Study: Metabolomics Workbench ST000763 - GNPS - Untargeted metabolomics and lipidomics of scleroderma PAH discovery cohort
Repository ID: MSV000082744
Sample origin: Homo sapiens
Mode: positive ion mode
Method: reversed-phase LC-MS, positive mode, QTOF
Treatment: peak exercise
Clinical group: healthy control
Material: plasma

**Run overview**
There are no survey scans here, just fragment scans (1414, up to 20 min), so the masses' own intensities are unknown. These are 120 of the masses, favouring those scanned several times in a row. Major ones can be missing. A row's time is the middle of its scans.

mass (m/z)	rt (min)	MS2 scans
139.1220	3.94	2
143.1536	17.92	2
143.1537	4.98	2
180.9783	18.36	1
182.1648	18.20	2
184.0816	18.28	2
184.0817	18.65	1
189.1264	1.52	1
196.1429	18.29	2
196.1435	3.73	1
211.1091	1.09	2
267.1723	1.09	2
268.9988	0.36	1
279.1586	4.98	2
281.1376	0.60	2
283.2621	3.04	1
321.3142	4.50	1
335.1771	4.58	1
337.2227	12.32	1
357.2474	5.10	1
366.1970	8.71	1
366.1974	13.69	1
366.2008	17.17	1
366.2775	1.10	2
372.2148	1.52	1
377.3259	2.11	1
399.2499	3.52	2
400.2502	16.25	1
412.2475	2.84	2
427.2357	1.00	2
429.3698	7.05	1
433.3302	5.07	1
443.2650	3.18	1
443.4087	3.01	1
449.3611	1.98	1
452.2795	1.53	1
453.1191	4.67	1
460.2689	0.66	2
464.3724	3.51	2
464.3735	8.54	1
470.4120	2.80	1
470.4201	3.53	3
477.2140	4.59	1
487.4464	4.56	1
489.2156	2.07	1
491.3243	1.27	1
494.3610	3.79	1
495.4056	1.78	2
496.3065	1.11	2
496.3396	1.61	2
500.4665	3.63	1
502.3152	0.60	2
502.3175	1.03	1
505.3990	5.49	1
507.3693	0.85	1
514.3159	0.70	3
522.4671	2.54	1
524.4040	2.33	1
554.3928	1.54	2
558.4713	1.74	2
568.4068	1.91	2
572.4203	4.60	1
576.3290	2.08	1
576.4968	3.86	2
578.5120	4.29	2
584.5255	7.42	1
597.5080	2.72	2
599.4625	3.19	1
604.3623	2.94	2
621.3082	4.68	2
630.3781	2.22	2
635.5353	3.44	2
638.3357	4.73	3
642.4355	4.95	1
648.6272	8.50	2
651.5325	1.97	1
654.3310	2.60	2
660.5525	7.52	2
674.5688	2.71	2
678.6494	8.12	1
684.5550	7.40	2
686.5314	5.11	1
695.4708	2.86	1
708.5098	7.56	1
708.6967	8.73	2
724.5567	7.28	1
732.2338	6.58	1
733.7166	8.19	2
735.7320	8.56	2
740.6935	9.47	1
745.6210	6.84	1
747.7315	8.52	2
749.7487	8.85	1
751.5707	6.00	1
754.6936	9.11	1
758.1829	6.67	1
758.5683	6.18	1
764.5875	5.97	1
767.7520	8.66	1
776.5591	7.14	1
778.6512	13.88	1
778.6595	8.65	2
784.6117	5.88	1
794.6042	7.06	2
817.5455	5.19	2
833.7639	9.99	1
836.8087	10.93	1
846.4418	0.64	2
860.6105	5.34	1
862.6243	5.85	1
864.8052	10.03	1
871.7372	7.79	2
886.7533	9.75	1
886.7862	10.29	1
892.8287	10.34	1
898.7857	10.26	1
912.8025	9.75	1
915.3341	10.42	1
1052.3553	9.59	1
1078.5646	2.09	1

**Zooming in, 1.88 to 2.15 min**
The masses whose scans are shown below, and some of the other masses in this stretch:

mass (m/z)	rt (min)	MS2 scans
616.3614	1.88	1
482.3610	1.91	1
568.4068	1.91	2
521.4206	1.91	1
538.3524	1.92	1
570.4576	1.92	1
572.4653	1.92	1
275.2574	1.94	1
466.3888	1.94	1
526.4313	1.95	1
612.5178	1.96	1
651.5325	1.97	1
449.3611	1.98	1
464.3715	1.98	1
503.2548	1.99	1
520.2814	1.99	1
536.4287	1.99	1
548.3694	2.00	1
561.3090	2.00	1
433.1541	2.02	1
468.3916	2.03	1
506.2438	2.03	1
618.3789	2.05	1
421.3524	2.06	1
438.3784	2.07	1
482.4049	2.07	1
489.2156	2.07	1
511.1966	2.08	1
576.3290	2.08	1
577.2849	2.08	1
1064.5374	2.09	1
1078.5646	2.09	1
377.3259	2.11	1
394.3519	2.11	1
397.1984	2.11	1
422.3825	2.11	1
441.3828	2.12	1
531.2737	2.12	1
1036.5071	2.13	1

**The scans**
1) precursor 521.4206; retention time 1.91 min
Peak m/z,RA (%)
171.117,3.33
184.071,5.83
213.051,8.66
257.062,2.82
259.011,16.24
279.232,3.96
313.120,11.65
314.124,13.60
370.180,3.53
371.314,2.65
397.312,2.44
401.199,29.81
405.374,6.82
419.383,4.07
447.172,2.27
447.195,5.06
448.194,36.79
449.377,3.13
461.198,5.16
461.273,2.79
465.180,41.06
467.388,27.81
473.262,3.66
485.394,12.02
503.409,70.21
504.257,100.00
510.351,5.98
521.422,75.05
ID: Best ion formula, uncertain: C32H57O5+.

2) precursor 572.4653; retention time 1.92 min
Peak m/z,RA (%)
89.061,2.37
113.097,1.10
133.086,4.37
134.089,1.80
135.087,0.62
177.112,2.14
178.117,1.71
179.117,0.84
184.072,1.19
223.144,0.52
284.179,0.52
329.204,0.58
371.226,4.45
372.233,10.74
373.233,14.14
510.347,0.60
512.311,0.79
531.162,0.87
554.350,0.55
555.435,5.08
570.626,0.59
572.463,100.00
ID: Best ion formula, uncertain: C29H64NO9+. What was isolated is the M+2 isotope of that ion.

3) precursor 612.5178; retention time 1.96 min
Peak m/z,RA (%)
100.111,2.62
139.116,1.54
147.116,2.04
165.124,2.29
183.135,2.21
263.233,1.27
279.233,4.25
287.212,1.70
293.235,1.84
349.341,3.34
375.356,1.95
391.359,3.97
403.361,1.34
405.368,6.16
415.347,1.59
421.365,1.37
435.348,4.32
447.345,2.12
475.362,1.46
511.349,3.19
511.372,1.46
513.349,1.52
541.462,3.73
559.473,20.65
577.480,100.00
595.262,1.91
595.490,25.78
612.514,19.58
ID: Likely formula C36H66O6 ([M+NH4]+, ion C36H70NO6+).
Annotated peaks:
- m/z 279.233 C18H31O2+
- m/z 559.473 C36H63O4+ (loss of 2 H2O + NH3)
- m/z 577.480 C36H65O5+ (loss of H2O + NH3)
- m/z 595.490 C36H67O6+ (loss of NH3)
- m/z 612.514 C36H70NO6+ (precursor)

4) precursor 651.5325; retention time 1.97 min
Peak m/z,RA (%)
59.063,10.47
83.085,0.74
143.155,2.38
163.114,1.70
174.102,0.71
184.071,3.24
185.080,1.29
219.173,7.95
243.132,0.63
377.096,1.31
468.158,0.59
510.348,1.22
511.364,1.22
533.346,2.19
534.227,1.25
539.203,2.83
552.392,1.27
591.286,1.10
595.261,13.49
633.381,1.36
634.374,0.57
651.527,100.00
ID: Low-mass fragments fit 143.155 C8H19N2+, 83.085 C6H11+. No formula scored well. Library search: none.

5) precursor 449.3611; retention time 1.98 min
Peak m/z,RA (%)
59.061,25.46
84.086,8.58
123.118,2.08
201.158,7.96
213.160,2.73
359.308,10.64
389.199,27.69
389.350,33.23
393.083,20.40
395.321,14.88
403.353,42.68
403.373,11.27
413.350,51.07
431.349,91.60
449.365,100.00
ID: Best ion formula, uncertain: C28H49O4+. This ion alone may not settle the call.

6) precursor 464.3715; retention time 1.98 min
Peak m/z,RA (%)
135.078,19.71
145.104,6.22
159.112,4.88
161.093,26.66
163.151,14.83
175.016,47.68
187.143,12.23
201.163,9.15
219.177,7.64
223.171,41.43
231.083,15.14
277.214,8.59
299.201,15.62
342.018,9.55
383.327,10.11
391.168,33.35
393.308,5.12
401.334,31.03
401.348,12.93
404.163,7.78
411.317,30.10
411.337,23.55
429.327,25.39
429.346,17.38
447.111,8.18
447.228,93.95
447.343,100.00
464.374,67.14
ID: Composition C28H50NO4+; not identified further. A better scan would help confirm this.

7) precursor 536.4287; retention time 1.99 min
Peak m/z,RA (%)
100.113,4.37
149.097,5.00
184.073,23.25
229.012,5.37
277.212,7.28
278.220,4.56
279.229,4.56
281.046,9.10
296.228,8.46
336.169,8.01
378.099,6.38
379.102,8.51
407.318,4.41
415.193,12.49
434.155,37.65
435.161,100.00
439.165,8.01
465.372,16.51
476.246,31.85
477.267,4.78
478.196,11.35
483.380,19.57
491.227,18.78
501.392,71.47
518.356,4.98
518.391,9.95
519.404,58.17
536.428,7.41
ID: Precursor loses NH3 to 519.404, H2O + NH3 to 501.392. Low-mass fragments fit 149.097 C10H13O+. No formula scored well. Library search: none.

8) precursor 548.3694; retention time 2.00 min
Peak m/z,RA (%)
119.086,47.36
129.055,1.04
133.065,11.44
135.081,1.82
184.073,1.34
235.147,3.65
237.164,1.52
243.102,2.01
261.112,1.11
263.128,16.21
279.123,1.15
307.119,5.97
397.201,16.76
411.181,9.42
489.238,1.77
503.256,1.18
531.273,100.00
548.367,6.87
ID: Composition C28H55NO7P+; not identified further. Much of the strong signal is not assigned to this ion.

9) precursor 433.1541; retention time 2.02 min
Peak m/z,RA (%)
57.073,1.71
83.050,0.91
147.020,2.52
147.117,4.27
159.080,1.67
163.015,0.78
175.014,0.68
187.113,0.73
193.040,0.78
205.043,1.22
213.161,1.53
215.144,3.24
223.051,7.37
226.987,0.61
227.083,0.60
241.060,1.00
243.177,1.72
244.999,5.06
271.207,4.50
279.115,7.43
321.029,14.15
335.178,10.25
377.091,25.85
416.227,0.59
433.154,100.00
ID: Precursor loses C4H8 to 377.091, H3PO4 to 335.178. Low-mass fragments fit 147.117 C11H15+. Tentative formulas, best first: C24H27NaO4P+, score 0.09. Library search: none.

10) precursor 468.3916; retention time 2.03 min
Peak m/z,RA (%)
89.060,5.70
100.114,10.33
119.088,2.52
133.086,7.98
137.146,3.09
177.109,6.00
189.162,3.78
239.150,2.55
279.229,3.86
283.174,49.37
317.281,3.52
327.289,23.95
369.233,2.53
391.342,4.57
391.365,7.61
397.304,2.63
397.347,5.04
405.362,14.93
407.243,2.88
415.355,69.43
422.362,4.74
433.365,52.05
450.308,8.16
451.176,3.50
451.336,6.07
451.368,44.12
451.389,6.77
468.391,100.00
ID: Composition C24H54NO7+; not identified further. A better scan would help confirm this.

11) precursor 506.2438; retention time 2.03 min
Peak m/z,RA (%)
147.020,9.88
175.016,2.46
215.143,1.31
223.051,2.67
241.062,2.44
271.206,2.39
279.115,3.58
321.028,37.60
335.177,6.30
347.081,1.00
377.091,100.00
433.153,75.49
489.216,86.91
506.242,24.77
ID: Likely formula C23H38O7P2 ([M+NH4]+, ion C23H42NO7P2+).
Annotated peaks:
- m/z 147.020 C5H8O3P+
- m/z 321.028 C11H15O7P2+ (loss of C12H27N)
- m/z 377.091 C15H23O7P2+ (loss of C8H19N)
- m/z 433.153 C19H31O7P2+ (loss of C4H11N)
- m/z 489.216 C23H39O7P2+ (loss of NH3)
- m/z 506.242 C23H42NO7P2+ (precursor)
Ranked candidates for C23H38O7P2 [M+NH4]+:
- CC(C)(C)c1cc(C(C)(C)C)c(OP2OCC3(CO2)COP(=O)(O)OC3)c(C(C)(C)C)c1 (in silico): 18%
- other: 82%

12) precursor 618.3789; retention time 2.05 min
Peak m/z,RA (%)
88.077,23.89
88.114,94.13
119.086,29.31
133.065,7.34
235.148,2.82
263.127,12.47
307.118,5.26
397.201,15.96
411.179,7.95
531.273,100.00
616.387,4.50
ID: Low-mass fragments fit 119.086 C9H11+, 88.077 C4H10NO+. No formula scored well. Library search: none.

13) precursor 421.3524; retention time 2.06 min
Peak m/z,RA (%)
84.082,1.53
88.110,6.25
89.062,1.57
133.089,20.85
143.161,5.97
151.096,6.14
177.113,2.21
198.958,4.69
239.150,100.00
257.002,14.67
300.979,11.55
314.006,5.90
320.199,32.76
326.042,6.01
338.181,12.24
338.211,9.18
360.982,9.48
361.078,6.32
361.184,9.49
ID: Best ion formula, uncertain: C23H49O6+.
Annotated peaks:
- m/z 151.096 C6H15O4+
- m/z 239.150 C10H23O6+ (loss of C13H26)
Ranked candidates for C23H48O6 [M+H]+:
- 2-[2-[2-[2-(2-tridecoxyethoxy)ethoxy]ethoxy]ethoxy]ethanol, CCCCCCCCCCCCCOCCOCCOCCOCCOCCO: 13%
- CCCCCCCCCC(CCC)OCCOCCOCCOCCOCCO: 10%
- other: 77%

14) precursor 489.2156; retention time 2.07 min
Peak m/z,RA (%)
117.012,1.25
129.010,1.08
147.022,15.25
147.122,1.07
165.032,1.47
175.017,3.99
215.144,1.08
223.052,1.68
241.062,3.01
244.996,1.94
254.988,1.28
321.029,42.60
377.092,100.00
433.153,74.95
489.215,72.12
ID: Appears at about the same time as scan 11, and the two masses fit one molecule, C23H38O7P2, as [M+NH4]+ there and [M+H]+ here. So this ion is probably C23H39O7P2+.
Annotated peaks:
- m/z 147.022 C5H8O3P+
- m/z 321.029 C11H15O7P2+ (loss of C12H24)
- m/z 377.092 C15H23O7P2+ (loss of C8H16)
- m/z 433.153 C19H31O7P2+ (loss of C4H8)
- m/z 489.215 C23H39O7P2+ (precursor)

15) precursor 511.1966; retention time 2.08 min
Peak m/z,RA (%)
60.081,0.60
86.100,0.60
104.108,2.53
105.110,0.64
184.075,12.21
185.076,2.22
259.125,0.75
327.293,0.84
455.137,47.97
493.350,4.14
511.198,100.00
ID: Elutes with scan 11, and the two masses fit one molecule, C23H38O7P2, as [M+NH4]+ there and [M+Na]+ here. From this scan alone: Precursor loses C4H8 to 455.137. Low-mass fragments fit 104.108 C5H14NO+. No formula scored well. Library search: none.

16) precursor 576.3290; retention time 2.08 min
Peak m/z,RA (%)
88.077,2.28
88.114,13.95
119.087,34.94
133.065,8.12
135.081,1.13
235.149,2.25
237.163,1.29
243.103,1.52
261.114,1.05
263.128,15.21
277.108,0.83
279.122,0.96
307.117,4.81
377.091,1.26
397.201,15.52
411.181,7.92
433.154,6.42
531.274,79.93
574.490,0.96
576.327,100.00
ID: Precursor loses C2H7N to 531.274. Low-mass fragments fit 119.087 C9H11+. No formula scored well. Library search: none.

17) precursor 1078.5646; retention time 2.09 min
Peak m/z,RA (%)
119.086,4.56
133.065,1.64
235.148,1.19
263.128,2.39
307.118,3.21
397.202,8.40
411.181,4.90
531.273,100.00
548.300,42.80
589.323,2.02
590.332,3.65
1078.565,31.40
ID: Best ion formula, uncertain: C66H80NO12+. This ion alone may not settle the call. Much of the strong signal is not assigned to this ion.

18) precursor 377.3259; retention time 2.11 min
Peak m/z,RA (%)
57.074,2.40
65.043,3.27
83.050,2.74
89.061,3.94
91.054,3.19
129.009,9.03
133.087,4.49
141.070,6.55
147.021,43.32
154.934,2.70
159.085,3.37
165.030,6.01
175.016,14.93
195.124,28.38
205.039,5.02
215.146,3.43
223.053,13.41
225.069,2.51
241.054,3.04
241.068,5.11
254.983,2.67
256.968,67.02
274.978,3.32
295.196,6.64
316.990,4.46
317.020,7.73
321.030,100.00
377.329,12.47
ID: Best ion formula, uncertain: C21H45O5+.

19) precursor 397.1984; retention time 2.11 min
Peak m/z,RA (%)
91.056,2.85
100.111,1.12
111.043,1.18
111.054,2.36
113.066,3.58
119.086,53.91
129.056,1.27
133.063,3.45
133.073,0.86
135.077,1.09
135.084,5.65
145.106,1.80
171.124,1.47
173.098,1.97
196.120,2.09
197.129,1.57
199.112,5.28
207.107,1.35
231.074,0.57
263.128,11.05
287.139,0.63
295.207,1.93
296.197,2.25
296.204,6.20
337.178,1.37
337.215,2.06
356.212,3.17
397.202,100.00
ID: Best ion formula, uncertain: C24H29O5+.
Annotated peaks:
- m/z 119.086 C9H11+
- m/z 199.112 C14H15O+ (loss of C10H14O4)
- m/z 263.128 C15H19O4+ (loss of C9H10O)
- m/z 397.202 C24H29O5+ (precursor)
Ranked candidates for C24H30O6 [M+H-H2O]+:
- Dimethyldibenzylidene sorbitol, Cc1ccc(C2OC3COC(c4ccc(C)c(C)c4)OC3C(C(O)CO)O2)cc1C: 17%
- other: 83%

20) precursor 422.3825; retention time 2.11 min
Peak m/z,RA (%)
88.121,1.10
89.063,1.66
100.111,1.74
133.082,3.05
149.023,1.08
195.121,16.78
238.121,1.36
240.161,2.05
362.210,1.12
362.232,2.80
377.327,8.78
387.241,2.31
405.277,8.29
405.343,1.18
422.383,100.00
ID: Best ion formula, uncertain: C23H52NO5+. A better scan would help confirm this.

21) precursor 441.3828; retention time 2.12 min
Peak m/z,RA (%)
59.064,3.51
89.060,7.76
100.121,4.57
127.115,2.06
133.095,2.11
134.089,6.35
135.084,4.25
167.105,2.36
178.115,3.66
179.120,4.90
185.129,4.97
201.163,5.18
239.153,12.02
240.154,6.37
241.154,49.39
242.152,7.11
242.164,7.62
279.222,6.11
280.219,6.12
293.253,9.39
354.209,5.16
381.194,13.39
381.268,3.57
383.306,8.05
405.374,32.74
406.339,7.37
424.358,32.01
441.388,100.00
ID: Precursor loses NH3 to 424.358. Low-mass fragments fit 89.060 C4H9O2+. Commonly read as 89.060 (polyethylene glycol unit), though other structures fit. No formula scored well. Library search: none.

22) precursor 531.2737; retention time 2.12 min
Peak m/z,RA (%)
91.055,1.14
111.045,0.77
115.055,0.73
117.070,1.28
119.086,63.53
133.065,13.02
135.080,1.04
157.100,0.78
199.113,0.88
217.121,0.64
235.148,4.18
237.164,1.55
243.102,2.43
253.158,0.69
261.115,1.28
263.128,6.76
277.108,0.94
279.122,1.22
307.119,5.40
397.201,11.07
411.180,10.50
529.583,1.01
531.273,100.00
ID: Best ion formula, uncertain: C33H39O6+. This ion alone may not settle the call.
Annotated peaks:
- m/z 119.086 C9H11+
- m/z 133.065 C9H9O+
- m/z 235.148 C18H19+
- m/z 263.128 C15H19O4+
- m/z 307.119 C16H19O6+
- m/z 397.201 C24H29O5+ (loss of C9H10O)
- m/z 411.180 C24H27O6+ (loss of C9H12)
- m/z 531.273 C33H39O6+ (precursor)

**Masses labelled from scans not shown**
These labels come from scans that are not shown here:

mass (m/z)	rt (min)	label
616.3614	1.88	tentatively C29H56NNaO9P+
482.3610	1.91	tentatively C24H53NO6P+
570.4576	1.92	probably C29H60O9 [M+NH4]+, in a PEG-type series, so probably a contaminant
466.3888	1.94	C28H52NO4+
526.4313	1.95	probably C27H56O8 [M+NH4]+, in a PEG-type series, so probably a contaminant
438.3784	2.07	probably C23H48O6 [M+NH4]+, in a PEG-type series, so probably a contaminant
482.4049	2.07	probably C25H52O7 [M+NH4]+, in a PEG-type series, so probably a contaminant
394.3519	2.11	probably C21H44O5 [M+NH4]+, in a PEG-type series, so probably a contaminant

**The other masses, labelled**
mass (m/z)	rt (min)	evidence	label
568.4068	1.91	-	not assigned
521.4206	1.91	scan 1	tentatively C32H57O5+
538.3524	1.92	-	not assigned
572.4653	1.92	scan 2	perhaps an isotope peak of C29H64NO9+
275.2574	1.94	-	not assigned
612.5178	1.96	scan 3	probably C36H66O6 [M+NH4]+
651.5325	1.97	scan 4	not assigned
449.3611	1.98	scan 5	tentatively C28H49O4+
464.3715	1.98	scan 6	probably C28H50NO4+
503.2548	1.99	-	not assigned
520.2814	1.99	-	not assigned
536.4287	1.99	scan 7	not assigned
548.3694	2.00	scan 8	probably C28H55NO7P+ (the spectrum may be mixed)
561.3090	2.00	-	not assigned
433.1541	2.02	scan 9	not assigned
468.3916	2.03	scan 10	probably C24H54NO7+, in a PEG-type series, so probably a contaminant
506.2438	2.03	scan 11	probably C23H38O7P2 [M+NH4]+
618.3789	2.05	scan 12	not assigned
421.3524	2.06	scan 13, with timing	probably [M+H]+ of the molecule that gives 438.3784 (C23H48O6), in a PEG-type series, so probably a contaminant
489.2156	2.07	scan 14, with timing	probably [M+H]+ of the molecule that gives 506.2438 (C23H38O7P2)
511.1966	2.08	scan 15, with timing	probably [M+Na]+ of the molecule that gives 506.2438 (C23H38O7P2)
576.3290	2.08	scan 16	not assigned
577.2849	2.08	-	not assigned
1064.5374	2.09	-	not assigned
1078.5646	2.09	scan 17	tentatively C66H80NO12+ (the spectrum may be mixed)
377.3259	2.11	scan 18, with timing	probably [M+H]+ of the molecule that gives 394.3519 (C21H44O5), in a PEG-type series, so probably a contaminant
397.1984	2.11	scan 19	tentatively C24H29O5+
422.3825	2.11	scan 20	tentatively C23H52NO5+
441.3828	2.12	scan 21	not assigned
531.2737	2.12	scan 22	tentatively C33H39O6+
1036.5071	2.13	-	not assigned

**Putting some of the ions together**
- At 2.03 min, 3 masses probably come from one molecule, C23H38O7P2: 506.2438 [M+NH4]+, 489.2156 [M+H]+ and 511.1966 [M+Na]+.
- At 2.07 min, 2 masses probably come from one molecule, C23H48O6, in a PEG-type series, so probably a contaminant: 438.3784 [M+NH4]+ and 421.3524 [M+H]+.
- At 2.11 min, 2 masses probably come from one molecule, C21H44O5, in a PEG-type series, so probably a contaminant: 394.3519 [M+NH4]+ and 377.3259 [M+H]+.